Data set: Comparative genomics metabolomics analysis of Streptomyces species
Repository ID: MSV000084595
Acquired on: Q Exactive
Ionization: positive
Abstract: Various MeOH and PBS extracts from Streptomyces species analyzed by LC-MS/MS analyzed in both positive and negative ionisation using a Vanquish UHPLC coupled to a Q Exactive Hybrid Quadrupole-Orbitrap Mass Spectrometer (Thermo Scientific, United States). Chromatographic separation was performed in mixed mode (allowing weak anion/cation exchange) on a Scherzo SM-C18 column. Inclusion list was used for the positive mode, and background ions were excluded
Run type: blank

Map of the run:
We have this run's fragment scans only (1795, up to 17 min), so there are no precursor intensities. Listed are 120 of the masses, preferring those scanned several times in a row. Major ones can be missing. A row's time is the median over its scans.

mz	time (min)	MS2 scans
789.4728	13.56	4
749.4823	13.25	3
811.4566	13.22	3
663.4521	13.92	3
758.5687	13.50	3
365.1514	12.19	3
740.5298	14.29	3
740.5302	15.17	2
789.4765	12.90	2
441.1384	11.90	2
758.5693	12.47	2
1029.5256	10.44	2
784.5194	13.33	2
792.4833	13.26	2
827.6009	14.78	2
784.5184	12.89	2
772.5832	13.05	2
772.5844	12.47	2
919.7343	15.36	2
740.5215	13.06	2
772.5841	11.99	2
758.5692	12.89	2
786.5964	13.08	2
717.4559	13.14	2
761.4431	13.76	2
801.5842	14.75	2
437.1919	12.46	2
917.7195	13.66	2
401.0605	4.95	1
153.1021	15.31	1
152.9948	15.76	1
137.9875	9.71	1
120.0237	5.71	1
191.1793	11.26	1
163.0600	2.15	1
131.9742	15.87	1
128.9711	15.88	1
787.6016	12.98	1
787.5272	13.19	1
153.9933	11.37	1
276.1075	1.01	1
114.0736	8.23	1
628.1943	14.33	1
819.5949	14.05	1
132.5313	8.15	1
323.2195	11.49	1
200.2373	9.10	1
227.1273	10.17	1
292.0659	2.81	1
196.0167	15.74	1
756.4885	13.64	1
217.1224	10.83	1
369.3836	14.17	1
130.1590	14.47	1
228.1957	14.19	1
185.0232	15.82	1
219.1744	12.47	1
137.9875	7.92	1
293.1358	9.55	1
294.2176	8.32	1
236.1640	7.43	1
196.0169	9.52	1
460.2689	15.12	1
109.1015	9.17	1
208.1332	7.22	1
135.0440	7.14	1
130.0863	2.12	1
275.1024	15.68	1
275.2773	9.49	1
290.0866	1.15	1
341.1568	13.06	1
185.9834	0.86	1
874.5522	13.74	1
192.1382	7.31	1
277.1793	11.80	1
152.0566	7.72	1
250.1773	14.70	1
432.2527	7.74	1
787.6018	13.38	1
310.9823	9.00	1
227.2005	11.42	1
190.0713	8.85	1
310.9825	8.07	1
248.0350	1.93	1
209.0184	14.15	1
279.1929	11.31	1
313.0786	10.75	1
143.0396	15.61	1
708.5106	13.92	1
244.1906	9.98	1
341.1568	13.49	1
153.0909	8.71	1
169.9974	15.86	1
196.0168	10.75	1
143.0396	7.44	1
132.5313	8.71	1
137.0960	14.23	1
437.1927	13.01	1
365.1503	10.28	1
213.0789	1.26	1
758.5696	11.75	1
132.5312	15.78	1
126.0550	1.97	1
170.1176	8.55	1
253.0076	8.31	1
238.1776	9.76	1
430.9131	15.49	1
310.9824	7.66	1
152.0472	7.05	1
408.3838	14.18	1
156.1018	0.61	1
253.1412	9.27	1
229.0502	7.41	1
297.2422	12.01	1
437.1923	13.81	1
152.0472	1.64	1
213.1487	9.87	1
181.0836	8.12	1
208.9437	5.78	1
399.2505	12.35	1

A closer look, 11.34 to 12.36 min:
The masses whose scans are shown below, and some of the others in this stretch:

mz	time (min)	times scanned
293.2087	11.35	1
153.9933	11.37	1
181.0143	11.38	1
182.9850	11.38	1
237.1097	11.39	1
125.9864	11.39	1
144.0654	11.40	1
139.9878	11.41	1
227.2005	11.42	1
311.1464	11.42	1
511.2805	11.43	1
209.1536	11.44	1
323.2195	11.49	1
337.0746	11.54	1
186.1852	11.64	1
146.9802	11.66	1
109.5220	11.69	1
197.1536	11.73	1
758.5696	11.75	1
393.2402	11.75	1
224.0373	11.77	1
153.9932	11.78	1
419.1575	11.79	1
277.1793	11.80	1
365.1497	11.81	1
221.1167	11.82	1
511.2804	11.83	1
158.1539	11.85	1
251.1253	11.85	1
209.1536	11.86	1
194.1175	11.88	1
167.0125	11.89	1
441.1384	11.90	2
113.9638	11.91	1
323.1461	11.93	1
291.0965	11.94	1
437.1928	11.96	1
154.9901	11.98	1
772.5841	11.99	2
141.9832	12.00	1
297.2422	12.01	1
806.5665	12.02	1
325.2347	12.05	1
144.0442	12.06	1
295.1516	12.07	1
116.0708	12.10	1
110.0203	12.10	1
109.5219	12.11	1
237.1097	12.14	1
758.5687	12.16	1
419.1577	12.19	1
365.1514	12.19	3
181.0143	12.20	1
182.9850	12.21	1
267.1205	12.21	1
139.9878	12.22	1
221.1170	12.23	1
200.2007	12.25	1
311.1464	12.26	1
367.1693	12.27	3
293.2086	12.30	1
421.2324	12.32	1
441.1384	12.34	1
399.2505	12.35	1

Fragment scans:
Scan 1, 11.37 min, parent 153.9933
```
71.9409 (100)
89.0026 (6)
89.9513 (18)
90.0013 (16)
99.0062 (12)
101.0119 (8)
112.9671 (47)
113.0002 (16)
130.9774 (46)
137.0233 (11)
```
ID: Reads as inorganic or metal-containing ion. Estimated probability 0.80.

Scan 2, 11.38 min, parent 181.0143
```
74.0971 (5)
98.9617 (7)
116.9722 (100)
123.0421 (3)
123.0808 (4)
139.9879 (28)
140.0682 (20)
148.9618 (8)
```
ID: Reads as inorganic or metal-containing ion. Estimated probability 0.80.

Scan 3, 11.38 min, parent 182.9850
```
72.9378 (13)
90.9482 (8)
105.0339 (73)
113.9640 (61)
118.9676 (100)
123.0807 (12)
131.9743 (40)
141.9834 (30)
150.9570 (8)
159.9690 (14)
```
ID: Reads as inorganic or metal-containing ion. Estimated probability 0.80.

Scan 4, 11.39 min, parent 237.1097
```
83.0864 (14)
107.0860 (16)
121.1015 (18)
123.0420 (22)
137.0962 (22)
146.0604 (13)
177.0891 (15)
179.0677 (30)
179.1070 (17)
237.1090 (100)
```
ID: Neutral losses: C2H4O2 to 177.0891. Fragments with one fitting formula: 137.0962 C9H13O+, 121.1015 C9H13+, 107.0860 C8H11+, 83.0864 C6H11+.

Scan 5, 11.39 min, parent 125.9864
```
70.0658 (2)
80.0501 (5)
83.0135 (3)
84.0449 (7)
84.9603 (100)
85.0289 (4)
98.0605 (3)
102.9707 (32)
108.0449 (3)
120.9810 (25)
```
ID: Likely calcium adduct ion: CaC3H4NO2+. Estimated probability 0.65.

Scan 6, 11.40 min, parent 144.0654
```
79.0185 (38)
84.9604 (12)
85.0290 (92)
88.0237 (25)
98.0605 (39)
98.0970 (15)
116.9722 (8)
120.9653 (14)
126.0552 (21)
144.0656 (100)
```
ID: Ion formula C6H10NO3+; adduct and structure open. A better scan would help confirm this. Estimated probability 0.97.
Ranked candidates:
- Methyl L-pyroglutamate, COC(=O)C1CCC(O)=N1 as [M+H]+: 0.09
- Glutamic acid gamma methyl ester, COC(=O)CCC(N)C(=O)O as [M+H-H2O]+: 0.05
- something else: 0.86
Annotated peaks:
- 144.0656: C6H10NO3+ (precursor)
- 126.0552: C6H8NO2+ (loss of H2O)
- 98.0605: C5H8NO+ (loss of CH2O2)
- 85.0290: C4H5O2+ (loss of C2H5NO)
- 79.0185: C5H3O+

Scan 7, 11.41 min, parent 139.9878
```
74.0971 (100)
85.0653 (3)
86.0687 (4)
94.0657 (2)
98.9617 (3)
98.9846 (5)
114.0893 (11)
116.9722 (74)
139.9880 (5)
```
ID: Reads as inorganic or metal-containing ion. A better scan would help confirm this. Estimated probability 0.78.

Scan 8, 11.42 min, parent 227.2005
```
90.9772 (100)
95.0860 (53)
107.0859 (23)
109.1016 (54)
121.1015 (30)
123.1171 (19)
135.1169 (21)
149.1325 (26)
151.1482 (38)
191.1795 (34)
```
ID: C14H27O2+; most likely C14H26O2 as [M+H]+. No structure assigned. Estimated probability 0.97.
Annotated peaks:
- 191.1795: C14H23+ (loss of 2 H2O)
- 151.1482: C11H19+ (loss of C3H8O2)
- 149.1325: C11H17+
- 123.1171: C9H15+
- 121.1015: C9H13+
- 109.1016: C8H13+
- 107.0859: C8H11+
- 95.0860: C7H11+

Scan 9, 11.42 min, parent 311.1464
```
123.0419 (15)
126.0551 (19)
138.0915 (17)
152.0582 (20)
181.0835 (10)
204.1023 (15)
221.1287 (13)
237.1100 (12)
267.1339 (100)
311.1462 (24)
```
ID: Ion formula probably C14H24NaO6+. A better scan would help confirm this. Much of the strong signal is not assigned to this ion.

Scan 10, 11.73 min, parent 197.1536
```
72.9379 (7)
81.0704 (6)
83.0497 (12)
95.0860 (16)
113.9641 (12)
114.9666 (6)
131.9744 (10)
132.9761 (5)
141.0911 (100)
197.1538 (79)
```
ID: C12H21O2+; most likely C12H20O2 as [M+H]+. No structure assigned. Estimated probability 0.96.
Annotated peaks:
- 197.1538: C12H21O2+ (precursor)
- 141.0911: C8H13O2+ (loss of C4H8)
- 95.0860: C7H11+
- 83.0497: C5H7O+
- 81.0704: C6H9+

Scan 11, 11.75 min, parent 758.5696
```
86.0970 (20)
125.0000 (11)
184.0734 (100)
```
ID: Lipid: PC 34:2 (C42H80NO8P, [M+H]+).
Annotated peaks:
- 184.0734: C5H15NO4P+
- 125.0000: C2H6O4P+
- 86.0970: C5H12N+

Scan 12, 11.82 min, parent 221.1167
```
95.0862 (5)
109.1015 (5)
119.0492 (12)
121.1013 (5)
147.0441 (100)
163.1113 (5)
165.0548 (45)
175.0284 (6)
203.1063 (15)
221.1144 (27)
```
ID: Ion formula C13H17O3+; adduct and structure open. Estimated probability 1.00.
Annotated peaks:
- 165.0548: C9H9O3+ (loss of C4H8)
- 147.0441: C9H7O2+ (loss of C4H10O)
- 121.1013: C9H13+
- 119.0492: C8H7O+
- 109.1015: C8H13+
- 95.0862: C7H11+

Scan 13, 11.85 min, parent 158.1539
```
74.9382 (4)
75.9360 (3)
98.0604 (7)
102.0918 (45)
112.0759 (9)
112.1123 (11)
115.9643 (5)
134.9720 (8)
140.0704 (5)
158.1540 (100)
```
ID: C9H20NO+; most likely C9H19NO as [M+H]+. No structure assigned. A better scan would help confirm this. Estimated probability 0.78.
Annotated peaks:
- 158.1540: C9H20NO+ (precursor)
- 112.1123: C7H14N+ (loss of C2H6O)
- 102.0918: C5H12NO+ (loss of C4H8)

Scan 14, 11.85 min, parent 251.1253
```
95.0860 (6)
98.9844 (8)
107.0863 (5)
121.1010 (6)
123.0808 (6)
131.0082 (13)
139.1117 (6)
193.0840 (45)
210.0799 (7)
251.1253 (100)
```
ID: C12H20NaO4+; most likely C12H20O4 as [M+Na]+. No structure assigned. Estimated probability 0.84.
Annotated peaks:
- 251.1253: C12H20NaO4+ (precursor)
- 193.0840: C9H14NaO3+ (loss of C3H6O)
- 139.1117: C9H15O+
- 123.0808: C8H11O+
- 121.1010: C9H13+
- 107.0863: C8H11+
- 95.0860: C7H11+

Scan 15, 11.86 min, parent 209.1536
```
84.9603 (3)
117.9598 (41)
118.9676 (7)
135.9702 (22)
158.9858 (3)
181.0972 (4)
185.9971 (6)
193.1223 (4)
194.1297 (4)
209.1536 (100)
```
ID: C13H21O2+; most likely C13H20O2 as [M+H]+. No structure assigned.

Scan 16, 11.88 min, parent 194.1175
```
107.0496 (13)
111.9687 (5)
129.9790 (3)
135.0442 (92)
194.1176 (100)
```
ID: Tentatively (4-carboxyphenyl)methyl-trimethylazanium, C[N+](C)(C)Cc1ccc(C(=O)O)cc1 or a related isomer (C11H16NO2, [M]+). Estimated probability 0.52.
Ranked candidates for C11H16NO2 [M]+:
- (4-carboxyphenyl)methyl-trimethylazanium, C[N+](C)(C)Cc1ccc(C(=O)O)cc1: 0.49
- (3-carboxyphenyl)methyl-trimethylazanium, C[N+](C)(C)Cc1cccc(C(=O)O)c1: 0.06
- something else: 0.45
Annotated peaks:
- 194.1176: C11H16NO2+ (precursor)
- 135.0442: C8H7O2+ (loss of C3H9N)
- 107.0496: C7H7O+ (loss of C4H9NO)

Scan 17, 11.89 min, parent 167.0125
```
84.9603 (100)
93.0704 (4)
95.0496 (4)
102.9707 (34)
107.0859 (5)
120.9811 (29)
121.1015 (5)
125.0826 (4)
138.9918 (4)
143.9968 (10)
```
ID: Reads as inorganic or metal-containing ion. Estimated probability 0.80.

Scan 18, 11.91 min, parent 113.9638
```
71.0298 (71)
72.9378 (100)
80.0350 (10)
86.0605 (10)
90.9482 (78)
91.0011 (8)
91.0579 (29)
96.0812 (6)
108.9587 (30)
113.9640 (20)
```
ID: Likely iron adduct ion: FeC2H4NO+. Estimated probability 0.97.

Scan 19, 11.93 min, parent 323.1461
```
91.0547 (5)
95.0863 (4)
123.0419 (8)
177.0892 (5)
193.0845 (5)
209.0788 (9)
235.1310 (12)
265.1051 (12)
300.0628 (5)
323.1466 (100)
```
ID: Ion formula probably C15H24NaO6+. Estimated probability 0.80.
Annotated peaks:
- 323.1466: C15H24NaO6+ (precursor)
- 265.1051: C12H18NaO5+ (loss of C3H6O)
- 235.1310: C12H20NaO3+ (loss of C3H4O3)
- 209.0788: C9H14NaO4+
- 193.0845: C9H14NaO3+
- 177.0892: C9H14NaO2+
- 123.0419: C5H8NaO2+
- 95.0863: C7H11+
- 91.0547: C7H7+

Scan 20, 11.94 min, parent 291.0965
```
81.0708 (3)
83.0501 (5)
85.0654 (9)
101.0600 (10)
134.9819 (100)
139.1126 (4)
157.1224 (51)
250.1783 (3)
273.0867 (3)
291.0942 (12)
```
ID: Formula candidates: C10H21NaO6P+ 0.27. Fragments with one fitting formula: 101.0600 C5H9O2+, 85.0654 C5H9O+, 83.0501 C5H7O+.

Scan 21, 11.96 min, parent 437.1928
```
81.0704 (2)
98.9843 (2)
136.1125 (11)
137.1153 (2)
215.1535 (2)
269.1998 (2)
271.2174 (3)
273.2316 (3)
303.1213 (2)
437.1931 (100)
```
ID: Fragments with one fitting formula: 136.1125 C9H14N+, 81.0704 C6H9+.

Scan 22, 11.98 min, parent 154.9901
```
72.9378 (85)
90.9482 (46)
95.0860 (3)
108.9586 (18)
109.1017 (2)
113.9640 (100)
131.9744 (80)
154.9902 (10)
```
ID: Reads as inorganic or metal-containing ion. Estimated probability 0.80.

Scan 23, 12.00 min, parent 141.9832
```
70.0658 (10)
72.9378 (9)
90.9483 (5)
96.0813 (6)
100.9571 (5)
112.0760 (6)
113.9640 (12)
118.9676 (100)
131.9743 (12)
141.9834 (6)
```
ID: Likely chromium adduct ion: CrC2H6N2O2+. Estimated probability 0.60.

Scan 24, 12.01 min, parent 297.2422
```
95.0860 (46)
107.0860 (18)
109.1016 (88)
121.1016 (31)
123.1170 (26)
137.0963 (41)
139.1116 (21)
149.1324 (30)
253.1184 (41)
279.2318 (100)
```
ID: Ion formula C18H33O3+; adduct and structure open. Estimated probability 1.00.
Annotated peaks:
- 279.2318: C18H31O2+ (loss of H2O)
- 149.1324: C11H17+
- 139.1116: C9H15O+
- 137.0963: C9H13O+
- 123.1170: C9H15+
- 121.1016: C9H13+
- 109.1016: C8H13+
- 107.0860: C8H11+
- 95.0860: C7H11+

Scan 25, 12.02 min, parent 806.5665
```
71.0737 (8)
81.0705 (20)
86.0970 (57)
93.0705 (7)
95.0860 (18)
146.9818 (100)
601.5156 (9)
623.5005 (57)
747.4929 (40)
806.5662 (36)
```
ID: C44H82NNaO8P+; most likely C44H82NO8P as [M+Na]+. No structure assigned. Estimated probability 0.82. Likely class: Glycerophospholipids.
Annotated peaks:
- 806.5662: C44H82NNaO8P+ (precursor)
- 146.9818: C2H5NaO4P+
- 95.0860: C7H11+
- 93.0705: C7H9+
- 86.0970: C5H12N+
- 81.0705: C6H9+

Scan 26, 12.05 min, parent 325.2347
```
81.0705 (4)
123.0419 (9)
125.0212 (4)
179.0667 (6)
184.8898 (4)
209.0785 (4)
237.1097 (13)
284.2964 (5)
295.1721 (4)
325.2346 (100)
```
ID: Ion formula probably C17H34NaO4+.

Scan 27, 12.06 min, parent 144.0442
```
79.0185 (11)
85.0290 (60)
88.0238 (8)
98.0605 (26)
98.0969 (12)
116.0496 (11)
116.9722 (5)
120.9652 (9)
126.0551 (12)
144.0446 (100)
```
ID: Ion formula probably C9H6NO+. This spectrum alone may not be enough to confirm it.

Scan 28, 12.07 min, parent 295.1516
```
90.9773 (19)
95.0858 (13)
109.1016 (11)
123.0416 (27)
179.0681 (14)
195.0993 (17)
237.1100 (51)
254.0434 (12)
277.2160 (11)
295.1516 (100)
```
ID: Ion formula probably C14H24NaO5+. Estimated probability 0.54.
Annotated peaks:
- 295.1516: C14H24NaO5+ (precursor)
- 237.1100: C11H18NaO4+ (loss of C3H6O)
- 195.0993: C9H16NaO3+
- 179.0681: C8H12NaO3+
- 123.0416: C5H8NaO2+
- 109.1016: C8H13+
- 95.0858: C7H11+

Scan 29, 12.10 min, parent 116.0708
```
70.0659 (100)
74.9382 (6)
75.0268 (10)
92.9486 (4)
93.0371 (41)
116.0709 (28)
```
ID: [M+H]+ of C5H9NO2, probably Proline, O=C(O)C1CCCN1. Estimated probability 0.80.
Ranked candidates for C5H9NO2 [M+H]+:
- Proline, O=C(O)C1CCCN1: 0.80
- something else: 0.20
Annotated peaks:
- 116.0709: C5H10NO2+ (precursor)
- 70.0659: C4H8N+ pyrrolinium (proline/pyrrolidine immonium)

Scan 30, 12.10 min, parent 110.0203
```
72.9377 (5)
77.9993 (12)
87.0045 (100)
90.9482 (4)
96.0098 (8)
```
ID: Reads as inorganic or metal-containing ion. A better scan would help confirm this. Estimated probability 0.90.

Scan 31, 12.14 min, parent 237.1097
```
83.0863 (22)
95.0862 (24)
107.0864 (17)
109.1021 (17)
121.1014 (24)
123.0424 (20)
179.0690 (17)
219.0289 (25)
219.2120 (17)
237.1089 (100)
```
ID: Fragments with one fitting formula: 121.1014 C9H13+, 109.1021 C8H13+, 107.0864 C8H11+, 95.0862 C7H11+, 83.0863 C6H11+.

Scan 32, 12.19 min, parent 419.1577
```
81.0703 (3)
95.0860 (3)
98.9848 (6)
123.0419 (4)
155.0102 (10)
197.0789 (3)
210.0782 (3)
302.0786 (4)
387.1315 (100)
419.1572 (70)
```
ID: Ion formula probably C22H24N2NaO5+. Estimated probability 0.51.
Annotated peaks:
- 419.1572: C22H24N2NaO5+ (precursor)
- 387.1315: C21H20N2NaO4+ (loss of CH4O)

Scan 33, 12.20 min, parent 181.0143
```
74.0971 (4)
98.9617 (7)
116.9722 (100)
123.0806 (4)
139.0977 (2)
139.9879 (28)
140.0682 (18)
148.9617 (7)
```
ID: Reads as inorganic or metal-containing ion. Estimated probability 0.80.

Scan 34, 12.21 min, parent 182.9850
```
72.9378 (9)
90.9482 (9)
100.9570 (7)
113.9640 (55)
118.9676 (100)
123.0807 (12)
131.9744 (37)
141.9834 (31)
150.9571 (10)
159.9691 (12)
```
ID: Reads as inorganic or metal-containing ion. Estimated probability 0.80.

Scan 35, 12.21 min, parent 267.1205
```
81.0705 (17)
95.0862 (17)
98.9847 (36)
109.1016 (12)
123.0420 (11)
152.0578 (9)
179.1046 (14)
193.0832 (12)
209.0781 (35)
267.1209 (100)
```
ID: C12H20NaO5+; most likely C12H20O5 as [M+Na]+. No structure assigned. Estimated probability 0.83.
Annotated peaks:
- 267.1209: C12H20NaO5+ (precursor)
- 193.0832: C9H14NaO3+ (loss of C3H6O2)
- 179.1046: C9H16NaO2+ (loss of C3H4O3)
- 123.0420: C5H8NaO2+
- 109.1016: C8H13+
- 95.0862: C7H11+
- 81.0705: C6H9+

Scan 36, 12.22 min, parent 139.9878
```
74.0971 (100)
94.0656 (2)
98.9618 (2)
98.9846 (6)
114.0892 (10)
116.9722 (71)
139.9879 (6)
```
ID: Reads as inorganic or metal-containing ion. A better scan would help confirm this. Estimated probability 0.78.

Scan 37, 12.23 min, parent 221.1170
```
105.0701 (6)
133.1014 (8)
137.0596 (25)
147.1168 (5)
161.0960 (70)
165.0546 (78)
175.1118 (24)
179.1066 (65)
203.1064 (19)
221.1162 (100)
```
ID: Neutral losses: C2H2O to 179.1066, CH2O2 to 175.1118, C4H8 to 165.0546, C2H4O2 to 161.0960. Fragments with one fitting formula: 147.1168 C11H15+, 133.1014 C10H13+, 105.0701 C8H9+.

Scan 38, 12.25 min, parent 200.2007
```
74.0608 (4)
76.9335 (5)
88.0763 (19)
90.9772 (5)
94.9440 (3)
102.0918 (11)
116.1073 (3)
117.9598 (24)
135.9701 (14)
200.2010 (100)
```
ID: Ion formula C12H26NO+; adduct and structure open.

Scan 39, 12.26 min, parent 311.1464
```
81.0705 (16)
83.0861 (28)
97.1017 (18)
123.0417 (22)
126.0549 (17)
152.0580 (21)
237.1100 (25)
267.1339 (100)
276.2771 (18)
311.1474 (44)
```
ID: Ion formula probably C14H24NaO6+.

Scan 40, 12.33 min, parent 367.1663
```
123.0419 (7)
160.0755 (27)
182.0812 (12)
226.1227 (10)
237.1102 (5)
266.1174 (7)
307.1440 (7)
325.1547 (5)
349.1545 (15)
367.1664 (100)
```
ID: C21H23N2O4+; most likely C21H22N2O4 as [M+H]+. No structure assigned. Estimated probability 0.92.
Ranked candidates for C21H22N2O4 [M+H]+:
- Speradine a, CC(=O)C1=C(O)C2C3C4C(=O)N(C)c5cccc(c54)CC3C(C)(C)N2C1=O: 0.23
- something else: 0.77
Annotated peaks:
- 367.1664: C21H23N2O4+ (precursor)
- 325.1547: C19H21N2O3+ (loss of C2H2O)
- 226.1227: C15H16NO+
- 182.0812: C9H12NO3+
- 160.0755: C10H10NO+

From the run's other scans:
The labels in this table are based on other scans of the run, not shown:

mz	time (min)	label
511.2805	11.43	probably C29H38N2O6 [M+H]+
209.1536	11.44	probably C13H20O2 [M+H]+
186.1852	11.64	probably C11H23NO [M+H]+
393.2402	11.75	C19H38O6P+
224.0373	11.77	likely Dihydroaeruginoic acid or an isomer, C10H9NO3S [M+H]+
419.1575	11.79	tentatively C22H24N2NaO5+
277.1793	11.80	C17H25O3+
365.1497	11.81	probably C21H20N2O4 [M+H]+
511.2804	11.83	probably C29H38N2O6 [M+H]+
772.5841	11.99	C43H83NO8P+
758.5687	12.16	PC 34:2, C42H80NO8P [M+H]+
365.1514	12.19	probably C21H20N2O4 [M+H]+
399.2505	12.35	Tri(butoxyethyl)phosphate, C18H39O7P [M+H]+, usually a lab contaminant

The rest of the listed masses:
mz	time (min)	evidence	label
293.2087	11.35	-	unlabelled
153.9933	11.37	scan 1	probably an inorganic or metal-containing ion
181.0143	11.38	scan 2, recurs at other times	probably an inorganic or metal-containing ion (perhaps background, or a peak's tail)
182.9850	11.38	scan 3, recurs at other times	probably an inorganic or metal-containing ion (perhaps background, or a peak's tail)
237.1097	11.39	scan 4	unlabelled
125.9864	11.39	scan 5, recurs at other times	probably a calcium adduct ion (perhaps background, or a peak's tail)
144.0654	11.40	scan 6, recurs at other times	probably C6H10NO3+ (perhaps background, or a peak's tail)
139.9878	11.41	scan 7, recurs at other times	probably an inorganic or metal-containing ion (perhaps background, or a peak's tail)
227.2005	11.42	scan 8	probably C14H26O2 [M+H]+
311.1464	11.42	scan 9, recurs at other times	tentatively C14H24NaO6+ (the spectrum may be mixed) (perhaps background, or a peak's tail)
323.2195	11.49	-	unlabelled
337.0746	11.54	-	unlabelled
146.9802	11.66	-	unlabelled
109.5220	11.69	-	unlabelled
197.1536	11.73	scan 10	probably C12H20O2 [M+H]+
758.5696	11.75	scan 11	PC 34:2, C42H80NO8P [M+H]+
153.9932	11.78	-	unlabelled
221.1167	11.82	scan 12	C13H17O3+
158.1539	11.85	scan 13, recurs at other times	probably C9H19NO [M+H]+ (perhaps background, or a peak's tail)
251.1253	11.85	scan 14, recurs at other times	probably C12H20O4 [M+Na]+ (perhaps background, or a peak's tail)
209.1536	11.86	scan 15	probably C13H20O2 [M+H]+
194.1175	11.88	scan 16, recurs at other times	tentatively (4-carboxyphenyl)methyl-trimethylazanium or an isomer, C11H16NO2 [M]+, usually a lab contaminant (perhaps background, or a peak's tail)
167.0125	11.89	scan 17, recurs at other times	probably an inorganic or metal-containing ion (perhaps background, or a peak's tail)
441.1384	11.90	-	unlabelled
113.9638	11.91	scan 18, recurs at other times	probably an iron adduct ion (perhaps background, or a peak's tail)
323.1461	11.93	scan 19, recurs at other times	tentatively C15H24NaO6+ (perhaps background, or a peak's tail)
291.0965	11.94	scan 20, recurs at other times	unlabelled (perhaps background, or a peak's tail)
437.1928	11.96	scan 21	unlabelled
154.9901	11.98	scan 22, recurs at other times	probably an inorganic or metal-containing ion (perhaps background, or a peak's tail)
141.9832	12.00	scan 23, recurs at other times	probably a chromium adduct ion (perhaps background, or a peak's tail)
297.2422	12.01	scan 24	C18H33O3+
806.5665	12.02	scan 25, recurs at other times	probably C44H82NO8P [M+Na]+ (perhaps background, or a peak's tail)
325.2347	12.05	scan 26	tentatively C17H34NaO4+
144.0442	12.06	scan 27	tentatively C9H6NO+
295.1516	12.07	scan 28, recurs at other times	tentatively C14H24NaO5+ (perhaps background, or a peak's tail)
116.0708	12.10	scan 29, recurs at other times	likely Proline, C5H9NO2 [M+H]+ (perhaps background, or a peak's tail)
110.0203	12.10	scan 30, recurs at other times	probably an inorganic or metal-containing ion (perhaps background, or a peak's tail)
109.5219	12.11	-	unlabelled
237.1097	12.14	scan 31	unlabelled
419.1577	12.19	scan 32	tentatively C22H24N2NaO5+
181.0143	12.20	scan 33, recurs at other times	probably an inorganic or metal-containing ion (perhaps background, or a peak's tail)
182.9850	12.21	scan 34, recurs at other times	probably an inorganic or metal-containing ion (perhaps background, or a peak's tail)
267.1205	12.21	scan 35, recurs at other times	probably C12H20O5 [M+Na]+ (perhaps background, or a peak's tail)
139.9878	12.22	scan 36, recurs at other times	probably an inorganic or metal-containing ion (perhaps background, or a peak's tail)
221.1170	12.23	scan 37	unlabelled
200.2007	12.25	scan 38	probably C12H26NO+
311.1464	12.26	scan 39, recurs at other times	tentatively C14H24NaO6+ (perhaps background, or a peak's tail)
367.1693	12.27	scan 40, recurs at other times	probably C21H22N2O4 [M+H]+ (perhaps background, or a peak's tail)
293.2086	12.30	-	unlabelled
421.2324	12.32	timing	probably [M+Na]+ of the molecule that gives 399.2505 (Tri(butoxyethyl)phosphate), usually a lab contaminant
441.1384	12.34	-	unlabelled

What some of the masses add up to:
- At 12.35 min, 2 masses probably come from one molecule, Tri(butoxyethyl)phosphate (C18H39O7P), usually a lab contaminant: 399.2505 [M+H]+ and 421.2324 [M+Na]+.